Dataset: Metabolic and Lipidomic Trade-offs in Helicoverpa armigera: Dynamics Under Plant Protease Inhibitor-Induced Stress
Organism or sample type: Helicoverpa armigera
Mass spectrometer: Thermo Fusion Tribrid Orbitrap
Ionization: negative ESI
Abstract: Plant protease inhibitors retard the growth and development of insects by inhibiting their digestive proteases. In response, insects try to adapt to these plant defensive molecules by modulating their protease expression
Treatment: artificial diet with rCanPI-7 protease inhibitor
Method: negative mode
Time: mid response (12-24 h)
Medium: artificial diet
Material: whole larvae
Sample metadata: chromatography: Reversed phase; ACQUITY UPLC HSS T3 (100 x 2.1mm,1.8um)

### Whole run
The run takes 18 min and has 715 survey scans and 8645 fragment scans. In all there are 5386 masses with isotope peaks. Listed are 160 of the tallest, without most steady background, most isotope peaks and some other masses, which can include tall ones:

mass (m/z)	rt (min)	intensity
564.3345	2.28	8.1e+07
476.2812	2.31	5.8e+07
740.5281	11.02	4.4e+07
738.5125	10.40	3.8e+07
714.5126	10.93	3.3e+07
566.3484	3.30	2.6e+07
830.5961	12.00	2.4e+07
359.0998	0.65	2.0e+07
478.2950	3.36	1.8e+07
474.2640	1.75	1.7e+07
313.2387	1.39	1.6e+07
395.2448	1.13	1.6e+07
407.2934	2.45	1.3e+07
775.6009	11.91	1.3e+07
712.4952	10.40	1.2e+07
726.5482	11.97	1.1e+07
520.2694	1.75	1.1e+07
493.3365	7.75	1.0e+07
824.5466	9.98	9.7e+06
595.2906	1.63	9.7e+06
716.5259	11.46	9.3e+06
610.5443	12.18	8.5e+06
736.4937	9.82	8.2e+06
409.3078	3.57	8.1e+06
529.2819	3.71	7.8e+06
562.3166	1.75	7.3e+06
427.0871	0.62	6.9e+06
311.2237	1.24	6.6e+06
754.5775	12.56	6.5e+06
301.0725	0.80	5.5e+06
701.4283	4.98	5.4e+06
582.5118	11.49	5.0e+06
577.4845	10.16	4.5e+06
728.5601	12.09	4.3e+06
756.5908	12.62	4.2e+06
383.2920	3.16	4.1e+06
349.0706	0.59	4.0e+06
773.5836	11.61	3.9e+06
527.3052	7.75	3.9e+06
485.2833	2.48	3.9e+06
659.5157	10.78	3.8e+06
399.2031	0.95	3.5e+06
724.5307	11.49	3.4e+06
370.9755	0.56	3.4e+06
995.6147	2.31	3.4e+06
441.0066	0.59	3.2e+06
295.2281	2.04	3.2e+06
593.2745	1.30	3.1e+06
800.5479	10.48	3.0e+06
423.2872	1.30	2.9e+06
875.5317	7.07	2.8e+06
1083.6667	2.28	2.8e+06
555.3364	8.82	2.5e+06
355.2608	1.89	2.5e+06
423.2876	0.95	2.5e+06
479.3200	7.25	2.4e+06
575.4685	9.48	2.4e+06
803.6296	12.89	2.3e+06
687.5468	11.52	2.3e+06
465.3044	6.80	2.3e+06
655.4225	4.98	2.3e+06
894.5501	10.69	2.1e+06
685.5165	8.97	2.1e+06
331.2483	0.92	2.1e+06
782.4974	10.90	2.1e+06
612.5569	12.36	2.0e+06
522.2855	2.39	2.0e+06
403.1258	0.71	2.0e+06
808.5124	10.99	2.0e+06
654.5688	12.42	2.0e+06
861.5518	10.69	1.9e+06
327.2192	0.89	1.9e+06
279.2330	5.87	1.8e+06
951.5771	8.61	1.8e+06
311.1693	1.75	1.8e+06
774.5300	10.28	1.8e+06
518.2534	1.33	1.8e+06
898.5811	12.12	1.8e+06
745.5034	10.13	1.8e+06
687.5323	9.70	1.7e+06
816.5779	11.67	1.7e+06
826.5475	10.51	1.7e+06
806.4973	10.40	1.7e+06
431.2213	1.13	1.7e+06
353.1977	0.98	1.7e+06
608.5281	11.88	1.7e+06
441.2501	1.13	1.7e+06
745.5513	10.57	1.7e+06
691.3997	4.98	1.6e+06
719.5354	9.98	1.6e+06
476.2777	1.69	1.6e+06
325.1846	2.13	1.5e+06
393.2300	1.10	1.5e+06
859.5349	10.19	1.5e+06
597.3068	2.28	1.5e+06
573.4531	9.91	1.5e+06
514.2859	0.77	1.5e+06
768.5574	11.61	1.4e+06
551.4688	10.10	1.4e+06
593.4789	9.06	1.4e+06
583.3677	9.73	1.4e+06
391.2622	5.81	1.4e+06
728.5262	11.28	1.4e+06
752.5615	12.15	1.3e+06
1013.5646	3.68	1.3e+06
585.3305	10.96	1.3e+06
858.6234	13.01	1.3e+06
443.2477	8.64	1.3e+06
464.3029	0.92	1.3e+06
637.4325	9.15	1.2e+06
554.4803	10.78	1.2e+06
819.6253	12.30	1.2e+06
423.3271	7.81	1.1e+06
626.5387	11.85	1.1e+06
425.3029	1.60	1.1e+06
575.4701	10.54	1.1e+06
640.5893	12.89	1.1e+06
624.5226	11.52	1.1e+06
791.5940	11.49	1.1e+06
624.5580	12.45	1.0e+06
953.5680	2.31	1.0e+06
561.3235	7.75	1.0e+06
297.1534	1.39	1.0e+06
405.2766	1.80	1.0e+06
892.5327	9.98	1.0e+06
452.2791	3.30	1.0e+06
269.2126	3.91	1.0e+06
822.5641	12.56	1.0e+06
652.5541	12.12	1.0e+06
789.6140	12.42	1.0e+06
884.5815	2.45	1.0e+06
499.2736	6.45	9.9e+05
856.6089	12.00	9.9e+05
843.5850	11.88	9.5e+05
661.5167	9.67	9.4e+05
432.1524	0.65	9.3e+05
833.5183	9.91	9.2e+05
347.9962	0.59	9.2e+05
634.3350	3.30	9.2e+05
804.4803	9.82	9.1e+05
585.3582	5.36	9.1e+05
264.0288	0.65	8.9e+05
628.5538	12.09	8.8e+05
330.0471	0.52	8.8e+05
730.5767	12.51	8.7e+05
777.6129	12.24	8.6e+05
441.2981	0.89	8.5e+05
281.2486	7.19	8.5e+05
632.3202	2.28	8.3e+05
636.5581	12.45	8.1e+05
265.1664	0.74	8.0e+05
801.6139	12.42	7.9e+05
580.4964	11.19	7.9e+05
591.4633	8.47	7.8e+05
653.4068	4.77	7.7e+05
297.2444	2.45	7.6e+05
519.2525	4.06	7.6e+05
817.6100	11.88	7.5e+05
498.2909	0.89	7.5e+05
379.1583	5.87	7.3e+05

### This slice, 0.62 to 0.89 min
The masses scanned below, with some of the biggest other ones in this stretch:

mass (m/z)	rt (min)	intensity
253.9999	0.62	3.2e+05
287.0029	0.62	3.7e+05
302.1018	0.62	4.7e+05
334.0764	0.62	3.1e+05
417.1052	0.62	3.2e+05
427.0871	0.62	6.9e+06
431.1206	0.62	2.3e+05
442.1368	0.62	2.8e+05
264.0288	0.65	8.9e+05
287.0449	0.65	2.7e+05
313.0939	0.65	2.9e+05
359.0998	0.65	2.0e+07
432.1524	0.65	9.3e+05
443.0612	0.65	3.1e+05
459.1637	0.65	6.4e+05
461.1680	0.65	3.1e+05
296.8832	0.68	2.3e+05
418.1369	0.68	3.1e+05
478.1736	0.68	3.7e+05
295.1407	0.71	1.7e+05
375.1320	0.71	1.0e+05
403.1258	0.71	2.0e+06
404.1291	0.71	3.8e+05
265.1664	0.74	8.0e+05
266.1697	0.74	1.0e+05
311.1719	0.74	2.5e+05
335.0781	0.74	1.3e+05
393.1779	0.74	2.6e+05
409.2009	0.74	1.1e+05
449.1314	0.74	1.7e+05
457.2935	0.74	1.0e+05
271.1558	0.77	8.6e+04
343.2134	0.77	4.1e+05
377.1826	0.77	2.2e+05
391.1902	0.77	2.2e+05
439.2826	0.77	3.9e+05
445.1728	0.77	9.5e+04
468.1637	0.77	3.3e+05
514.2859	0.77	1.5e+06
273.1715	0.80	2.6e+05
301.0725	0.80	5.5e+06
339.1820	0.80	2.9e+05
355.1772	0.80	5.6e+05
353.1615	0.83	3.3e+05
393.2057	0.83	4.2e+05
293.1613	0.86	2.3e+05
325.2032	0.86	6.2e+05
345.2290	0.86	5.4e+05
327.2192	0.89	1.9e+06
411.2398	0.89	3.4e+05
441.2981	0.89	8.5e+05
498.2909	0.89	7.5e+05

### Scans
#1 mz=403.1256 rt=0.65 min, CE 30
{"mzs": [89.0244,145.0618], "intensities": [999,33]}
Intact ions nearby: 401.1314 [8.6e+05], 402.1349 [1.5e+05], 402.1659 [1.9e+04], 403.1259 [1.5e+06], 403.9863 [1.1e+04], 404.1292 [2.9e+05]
Best ion formula, uncertain: C17H23O11-. A better scan would help confirm this. (p = 0.80)

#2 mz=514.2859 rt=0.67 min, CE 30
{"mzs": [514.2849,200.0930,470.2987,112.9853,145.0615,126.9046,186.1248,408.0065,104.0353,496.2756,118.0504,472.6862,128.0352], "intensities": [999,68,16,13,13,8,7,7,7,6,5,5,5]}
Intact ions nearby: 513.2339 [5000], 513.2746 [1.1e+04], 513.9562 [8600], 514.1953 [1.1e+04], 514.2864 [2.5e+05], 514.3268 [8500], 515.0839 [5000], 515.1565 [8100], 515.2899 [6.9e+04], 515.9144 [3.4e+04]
Unassigned.

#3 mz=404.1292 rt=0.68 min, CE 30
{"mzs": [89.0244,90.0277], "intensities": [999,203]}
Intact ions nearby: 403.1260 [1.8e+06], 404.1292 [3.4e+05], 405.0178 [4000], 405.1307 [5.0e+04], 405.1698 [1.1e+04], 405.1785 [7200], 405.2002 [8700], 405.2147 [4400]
Best ion formula, uncertain: C17H23O11-. What was isolated is the M+1 isotope of that ion. (p = 0.83)

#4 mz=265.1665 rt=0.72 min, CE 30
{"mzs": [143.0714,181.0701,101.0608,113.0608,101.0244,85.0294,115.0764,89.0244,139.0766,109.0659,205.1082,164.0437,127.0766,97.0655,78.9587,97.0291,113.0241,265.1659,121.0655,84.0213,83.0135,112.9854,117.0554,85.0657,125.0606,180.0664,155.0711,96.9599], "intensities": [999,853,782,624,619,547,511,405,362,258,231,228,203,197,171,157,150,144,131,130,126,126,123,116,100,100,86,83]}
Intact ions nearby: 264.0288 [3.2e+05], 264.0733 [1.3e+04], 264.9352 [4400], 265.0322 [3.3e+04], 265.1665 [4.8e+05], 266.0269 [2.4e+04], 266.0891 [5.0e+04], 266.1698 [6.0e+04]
Likely formula C12H26O6 ([M-H]-, ion C12H25O6-). (p = 0.99)

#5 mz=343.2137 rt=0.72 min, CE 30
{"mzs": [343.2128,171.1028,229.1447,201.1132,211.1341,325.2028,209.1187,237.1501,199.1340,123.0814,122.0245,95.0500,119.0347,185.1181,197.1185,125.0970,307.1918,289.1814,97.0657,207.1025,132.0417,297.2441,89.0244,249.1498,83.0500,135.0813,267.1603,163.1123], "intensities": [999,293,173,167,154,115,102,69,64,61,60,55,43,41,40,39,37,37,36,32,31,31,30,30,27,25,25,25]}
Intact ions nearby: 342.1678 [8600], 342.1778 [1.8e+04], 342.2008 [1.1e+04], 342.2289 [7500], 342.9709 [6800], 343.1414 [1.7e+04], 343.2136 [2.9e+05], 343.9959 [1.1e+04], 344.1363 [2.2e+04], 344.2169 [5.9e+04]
Ion formula C18H31O6-; adduct and structure open. (p = 1.00) Likely class: Fatty Acyls.

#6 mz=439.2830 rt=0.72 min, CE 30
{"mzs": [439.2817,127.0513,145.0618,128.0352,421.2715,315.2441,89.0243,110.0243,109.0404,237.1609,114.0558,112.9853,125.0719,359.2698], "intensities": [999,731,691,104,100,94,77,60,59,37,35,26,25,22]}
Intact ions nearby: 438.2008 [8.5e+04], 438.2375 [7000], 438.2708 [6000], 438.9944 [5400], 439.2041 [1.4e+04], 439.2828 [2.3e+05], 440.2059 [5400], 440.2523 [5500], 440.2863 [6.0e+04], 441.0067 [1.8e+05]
Likely formula C23H40N2O6 ([M-H]-, ion C23H39N2O6-). (p = 0.97) Likely class: Carboxylic acids and derivatives.

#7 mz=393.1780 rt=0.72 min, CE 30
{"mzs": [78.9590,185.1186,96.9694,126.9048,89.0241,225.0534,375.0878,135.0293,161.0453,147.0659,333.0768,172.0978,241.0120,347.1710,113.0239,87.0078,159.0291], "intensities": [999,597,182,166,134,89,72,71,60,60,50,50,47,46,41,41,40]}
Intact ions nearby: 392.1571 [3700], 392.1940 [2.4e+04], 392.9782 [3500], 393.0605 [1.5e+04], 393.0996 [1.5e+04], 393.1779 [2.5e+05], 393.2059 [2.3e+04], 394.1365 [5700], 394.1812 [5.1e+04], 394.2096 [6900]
Best ion formula, uncertain: C17H29O10-. Much of the strong signal is not assigned to this ion.

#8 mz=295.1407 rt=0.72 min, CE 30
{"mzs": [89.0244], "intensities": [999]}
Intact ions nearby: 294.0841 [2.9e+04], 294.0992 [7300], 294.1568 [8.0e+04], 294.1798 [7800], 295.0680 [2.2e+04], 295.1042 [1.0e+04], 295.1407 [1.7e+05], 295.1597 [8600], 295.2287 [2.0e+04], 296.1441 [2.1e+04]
Formula candidates: C12H23O8- 0.67; C13H19N4O4- 0.18.

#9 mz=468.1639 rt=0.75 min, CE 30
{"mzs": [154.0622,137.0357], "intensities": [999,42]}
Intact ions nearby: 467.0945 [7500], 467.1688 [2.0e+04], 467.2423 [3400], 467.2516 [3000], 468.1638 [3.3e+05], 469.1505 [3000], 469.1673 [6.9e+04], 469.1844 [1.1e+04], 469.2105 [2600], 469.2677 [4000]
Formula candidates: C20H26N3O10- 0.33.

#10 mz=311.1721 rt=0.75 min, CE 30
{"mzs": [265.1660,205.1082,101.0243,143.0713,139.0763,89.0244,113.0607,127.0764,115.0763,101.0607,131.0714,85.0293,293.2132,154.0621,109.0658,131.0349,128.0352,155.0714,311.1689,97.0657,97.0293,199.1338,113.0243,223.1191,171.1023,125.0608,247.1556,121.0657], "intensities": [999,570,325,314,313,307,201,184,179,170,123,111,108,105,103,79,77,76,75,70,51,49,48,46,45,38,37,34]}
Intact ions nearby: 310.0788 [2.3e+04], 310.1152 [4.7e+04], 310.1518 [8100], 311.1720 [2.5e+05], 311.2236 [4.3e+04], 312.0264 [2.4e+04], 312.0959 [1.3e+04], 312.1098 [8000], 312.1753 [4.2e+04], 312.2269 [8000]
Elutes with scan 4, and together they fit one molecule, C12H26O6, as [M-H]- there and [M+HCOO]- here. That would make the ion C13H27O8-.

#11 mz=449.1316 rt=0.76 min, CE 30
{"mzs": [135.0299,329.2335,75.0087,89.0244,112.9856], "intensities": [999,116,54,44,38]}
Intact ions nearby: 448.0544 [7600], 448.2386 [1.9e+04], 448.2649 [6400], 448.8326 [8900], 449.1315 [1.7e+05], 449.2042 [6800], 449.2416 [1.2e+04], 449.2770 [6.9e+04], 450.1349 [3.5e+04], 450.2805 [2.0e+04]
Ion formula C18H25O13-; adduct and structure open. This ion alone may not settle the call. (p = 0.91)

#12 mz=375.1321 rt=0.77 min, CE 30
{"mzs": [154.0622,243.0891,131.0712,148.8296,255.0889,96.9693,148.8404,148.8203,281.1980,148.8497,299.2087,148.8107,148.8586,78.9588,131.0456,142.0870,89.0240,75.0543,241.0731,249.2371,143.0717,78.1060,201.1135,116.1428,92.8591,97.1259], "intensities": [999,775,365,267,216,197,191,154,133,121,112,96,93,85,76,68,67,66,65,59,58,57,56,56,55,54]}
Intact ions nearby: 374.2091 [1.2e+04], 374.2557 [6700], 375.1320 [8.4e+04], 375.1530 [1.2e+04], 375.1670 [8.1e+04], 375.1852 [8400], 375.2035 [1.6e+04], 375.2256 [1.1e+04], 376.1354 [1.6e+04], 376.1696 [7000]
Precursor loses C5H8O4 to 243.0891. Best ion formula, uncertain: C17H19N4O6-. This ion alone may not settle the call. (p = 0.84) The spectrum may be mixed.

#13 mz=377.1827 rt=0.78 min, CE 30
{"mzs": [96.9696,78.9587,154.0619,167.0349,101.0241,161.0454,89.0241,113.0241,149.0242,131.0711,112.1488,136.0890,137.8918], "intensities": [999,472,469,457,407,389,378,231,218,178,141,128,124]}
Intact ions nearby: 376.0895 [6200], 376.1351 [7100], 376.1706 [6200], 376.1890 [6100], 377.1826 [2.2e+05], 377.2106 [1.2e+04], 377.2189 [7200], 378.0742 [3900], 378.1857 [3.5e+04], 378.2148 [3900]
Likely formula C16H28O7 ([M+HCOO]-, ion C17H29O9-). (p = 0.96)

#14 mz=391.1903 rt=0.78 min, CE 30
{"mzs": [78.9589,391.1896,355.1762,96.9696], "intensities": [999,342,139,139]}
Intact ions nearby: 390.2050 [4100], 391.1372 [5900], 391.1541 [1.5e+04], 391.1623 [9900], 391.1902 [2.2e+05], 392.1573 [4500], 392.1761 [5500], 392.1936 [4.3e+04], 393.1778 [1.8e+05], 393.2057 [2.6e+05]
Best ion formula, uncertain: C18H32O7P-. (p = 0.65)

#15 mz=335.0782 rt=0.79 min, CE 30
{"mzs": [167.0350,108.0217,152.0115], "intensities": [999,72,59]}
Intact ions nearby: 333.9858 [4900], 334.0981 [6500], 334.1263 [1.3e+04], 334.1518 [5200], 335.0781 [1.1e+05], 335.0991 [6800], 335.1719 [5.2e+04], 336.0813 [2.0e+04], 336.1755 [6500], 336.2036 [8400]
Ion formula C16H15O8-; adduct and structure open. (p = 0.98) Likely class: Benzene and substituted derivatives.

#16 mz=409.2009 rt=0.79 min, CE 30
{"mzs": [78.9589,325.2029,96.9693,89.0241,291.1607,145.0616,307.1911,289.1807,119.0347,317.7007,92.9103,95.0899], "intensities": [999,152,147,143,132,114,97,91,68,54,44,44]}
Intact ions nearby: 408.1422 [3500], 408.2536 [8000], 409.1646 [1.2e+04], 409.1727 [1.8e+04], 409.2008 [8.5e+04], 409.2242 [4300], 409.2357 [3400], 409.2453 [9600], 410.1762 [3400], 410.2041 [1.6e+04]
Assigned ions: 325.2029 C18H29O5-, 96.9693 H2O4P-, 89.0241 C3H5O3-, 78.9589 O3P-. Likely formula C18H35O8P ([M-H]-, ion C18H34O8P-). (p = 0.75)

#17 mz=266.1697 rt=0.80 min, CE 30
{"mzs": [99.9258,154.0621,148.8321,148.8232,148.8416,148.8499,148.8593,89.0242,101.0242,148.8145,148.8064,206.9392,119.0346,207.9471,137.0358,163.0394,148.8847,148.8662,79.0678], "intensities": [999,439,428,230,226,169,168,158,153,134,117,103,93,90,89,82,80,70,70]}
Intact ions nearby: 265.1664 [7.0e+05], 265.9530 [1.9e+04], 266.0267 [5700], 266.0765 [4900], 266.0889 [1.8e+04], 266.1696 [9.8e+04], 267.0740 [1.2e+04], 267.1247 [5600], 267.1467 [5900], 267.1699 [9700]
Ion formula C12H25O6-; adduct and structure open. What was isolated is the M+1 isotope of that ion.

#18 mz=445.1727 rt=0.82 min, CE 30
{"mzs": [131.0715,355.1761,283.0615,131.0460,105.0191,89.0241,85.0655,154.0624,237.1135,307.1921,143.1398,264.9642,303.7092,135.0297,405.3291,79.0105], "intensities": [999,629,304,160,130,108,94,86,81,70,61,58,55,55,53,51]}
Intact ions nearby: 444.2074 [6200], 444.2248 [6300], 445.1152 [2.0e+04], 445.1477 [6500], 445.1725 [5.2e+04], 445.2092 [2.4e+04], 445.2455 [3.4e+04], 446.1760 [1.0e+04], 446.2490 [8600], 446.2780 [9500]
Best ion formula, uncertain: C20H29O11-. A better scan would help confirm this. (p = 0.88) The spectrum may be mixed.
Structure candidates for C19H28O9 [M+HCOO]-, most likely first: 0.11 CCC(C)C(O)C(=O)OCc1ccc(OC2OC(CO)C(O)C(O)C2O)cc1 (in silico); 0.89 other

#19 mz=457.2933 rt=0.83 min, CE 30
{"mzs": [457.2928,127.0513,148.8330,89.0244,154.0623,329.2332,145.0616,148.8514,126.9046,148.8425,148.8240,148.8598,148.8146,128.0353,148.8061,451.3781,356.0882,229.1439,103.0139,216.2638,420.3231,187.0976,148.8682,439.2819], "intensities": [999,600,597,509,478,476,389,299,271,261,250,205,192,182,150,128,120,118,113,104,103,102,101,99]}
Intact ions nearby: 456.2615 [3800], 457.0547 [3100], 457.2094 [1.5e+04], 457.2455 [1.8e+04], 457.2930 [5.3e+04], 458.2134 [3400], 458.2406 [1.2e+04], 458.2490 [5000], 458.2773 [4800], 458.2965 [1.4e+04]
Precursor loses H2O to 439.2819. Best ion formula, uncertain: C23H41N2O7-. This ion alone may not settle the call.

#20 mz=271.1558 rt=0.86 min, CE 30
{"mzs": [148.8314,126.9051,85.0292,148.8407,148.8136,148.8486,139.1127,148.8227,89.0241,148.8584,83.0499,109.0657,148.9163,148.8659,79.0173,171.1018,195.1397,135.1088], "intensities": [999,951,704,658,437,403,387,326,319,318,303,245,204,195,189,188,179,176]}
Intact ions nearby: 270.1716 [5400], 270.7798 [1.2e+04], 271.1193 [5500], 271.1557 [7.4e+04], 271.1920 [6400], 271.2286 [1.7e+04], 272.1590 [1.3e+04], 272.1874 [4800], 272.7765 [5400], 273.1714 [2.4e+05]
Precursor loses C5H8O4 to 139.1127. Best ion formula, uncertain: C14H23O5-. A better scan would help confirm this. Much of the strong signal is not assigned to this ion.

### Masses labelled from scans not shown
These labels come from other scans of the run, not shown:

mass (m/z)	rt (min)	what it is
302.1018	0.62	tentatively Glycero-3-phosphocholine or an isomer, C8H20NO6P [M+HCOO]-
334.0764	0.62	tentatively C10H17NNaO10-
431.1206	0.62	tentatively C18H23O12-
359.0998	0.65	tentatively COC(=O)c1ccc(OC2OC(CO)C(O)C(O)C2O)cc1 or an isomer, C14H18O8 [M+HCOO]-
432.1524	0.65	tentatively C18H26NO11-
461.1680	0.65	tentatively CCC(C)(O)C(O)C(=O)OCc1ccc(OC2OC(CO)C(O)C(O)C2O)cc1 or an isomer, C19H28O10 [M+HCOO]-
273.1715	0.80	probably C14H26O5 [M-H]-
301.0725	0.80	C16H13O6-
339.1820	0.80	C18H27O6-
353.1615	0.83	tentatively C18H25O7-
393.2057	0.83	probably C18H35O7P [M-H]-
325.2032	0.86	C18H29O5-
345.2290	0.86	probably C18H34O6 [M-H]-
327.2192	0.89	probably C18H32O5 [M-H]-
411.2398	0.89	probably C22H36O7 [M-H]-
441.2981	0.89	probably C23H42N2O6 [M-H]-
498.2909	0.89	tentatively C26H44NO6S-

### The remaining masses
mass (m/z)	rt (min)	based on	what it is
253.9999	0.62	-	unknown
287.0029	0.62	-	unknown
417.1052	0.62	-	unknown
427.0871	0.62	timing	probably [M+HCOO+HCOONa]- of the molecule that gives 359.0998 (tentatively COC(=O)c1ccc(OC2OC(CO)C(O)C(O)C2O)cc1 or an isomer)
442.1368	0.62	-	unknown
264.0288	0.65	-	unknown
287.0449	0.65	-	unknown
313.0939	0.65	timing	probably [M-H]- of the molecule that gives 359.0998 (tentatively COC(=O)c1ccc(OC2OC(CO)C(O)C(O)C2O)cc1 or an isomer)
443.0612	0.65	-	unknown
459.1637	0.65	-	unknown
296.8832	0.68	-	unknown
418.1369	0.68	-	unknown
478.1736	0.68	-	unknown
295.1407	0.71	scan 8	unknown
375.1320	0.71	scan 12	tentatively C17H19N4O6- (the spectrum may be mixed)
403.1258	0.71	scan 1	tentatively C17H23O11-
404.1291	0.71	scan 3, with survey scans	probably an isotope peak of 403.1258
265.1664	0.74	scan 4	probably C12H26O6 [M-H]-
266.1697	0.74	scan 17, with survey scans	probably an isotope peak of 265.1664
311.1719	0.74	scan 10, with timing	probably [M+HCOO]- of the molecule that gives 265.1664 (C12H26O6)
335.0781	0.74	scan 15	C16H15O8-
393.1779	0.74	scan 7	tentatively C17H29O10- (the spectrum may be mixed)
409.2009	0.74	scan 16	probably C18H35O8P [M-H]-
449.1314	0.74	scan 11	probably C18H25O13-
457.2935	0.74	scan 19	tentatively C23H41N2O7-
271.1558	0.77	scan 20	tentatively C14H23O5- (the spectrum may be mixed)
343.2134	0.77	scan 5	C18H31O6-
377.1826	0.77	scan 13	probably C16H28O7 [M+HCOO]-
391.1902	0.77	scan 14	tentatively C18H32O7P-
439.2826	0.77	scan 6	probably C23H40N2O6 [M-H]-
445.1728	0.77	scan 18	tentatively C20H29O11- (the spectrum may be mixed)
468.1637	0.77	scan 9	unknown
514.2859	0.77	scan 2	unknown
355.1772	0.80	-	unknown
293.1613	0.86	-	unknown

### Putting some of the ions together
- At 0.65 min, 3 masses probably come from one molecule, tentatively COC(=O)c1ccc(OC2OC(CO)C(O)C(O)C2O)cc1 or an isomer (C14H18O8): 359.0998 [M+HCOO]-, 313.0939 [M-H]- and 427.0871 [M+HCOO+HCOONa]-.
- At 0.74 min, 2 masses probably come from one molecule, C12H26O6: 265.1664 [M-H]- and 311.1719 [M+HCOO]-.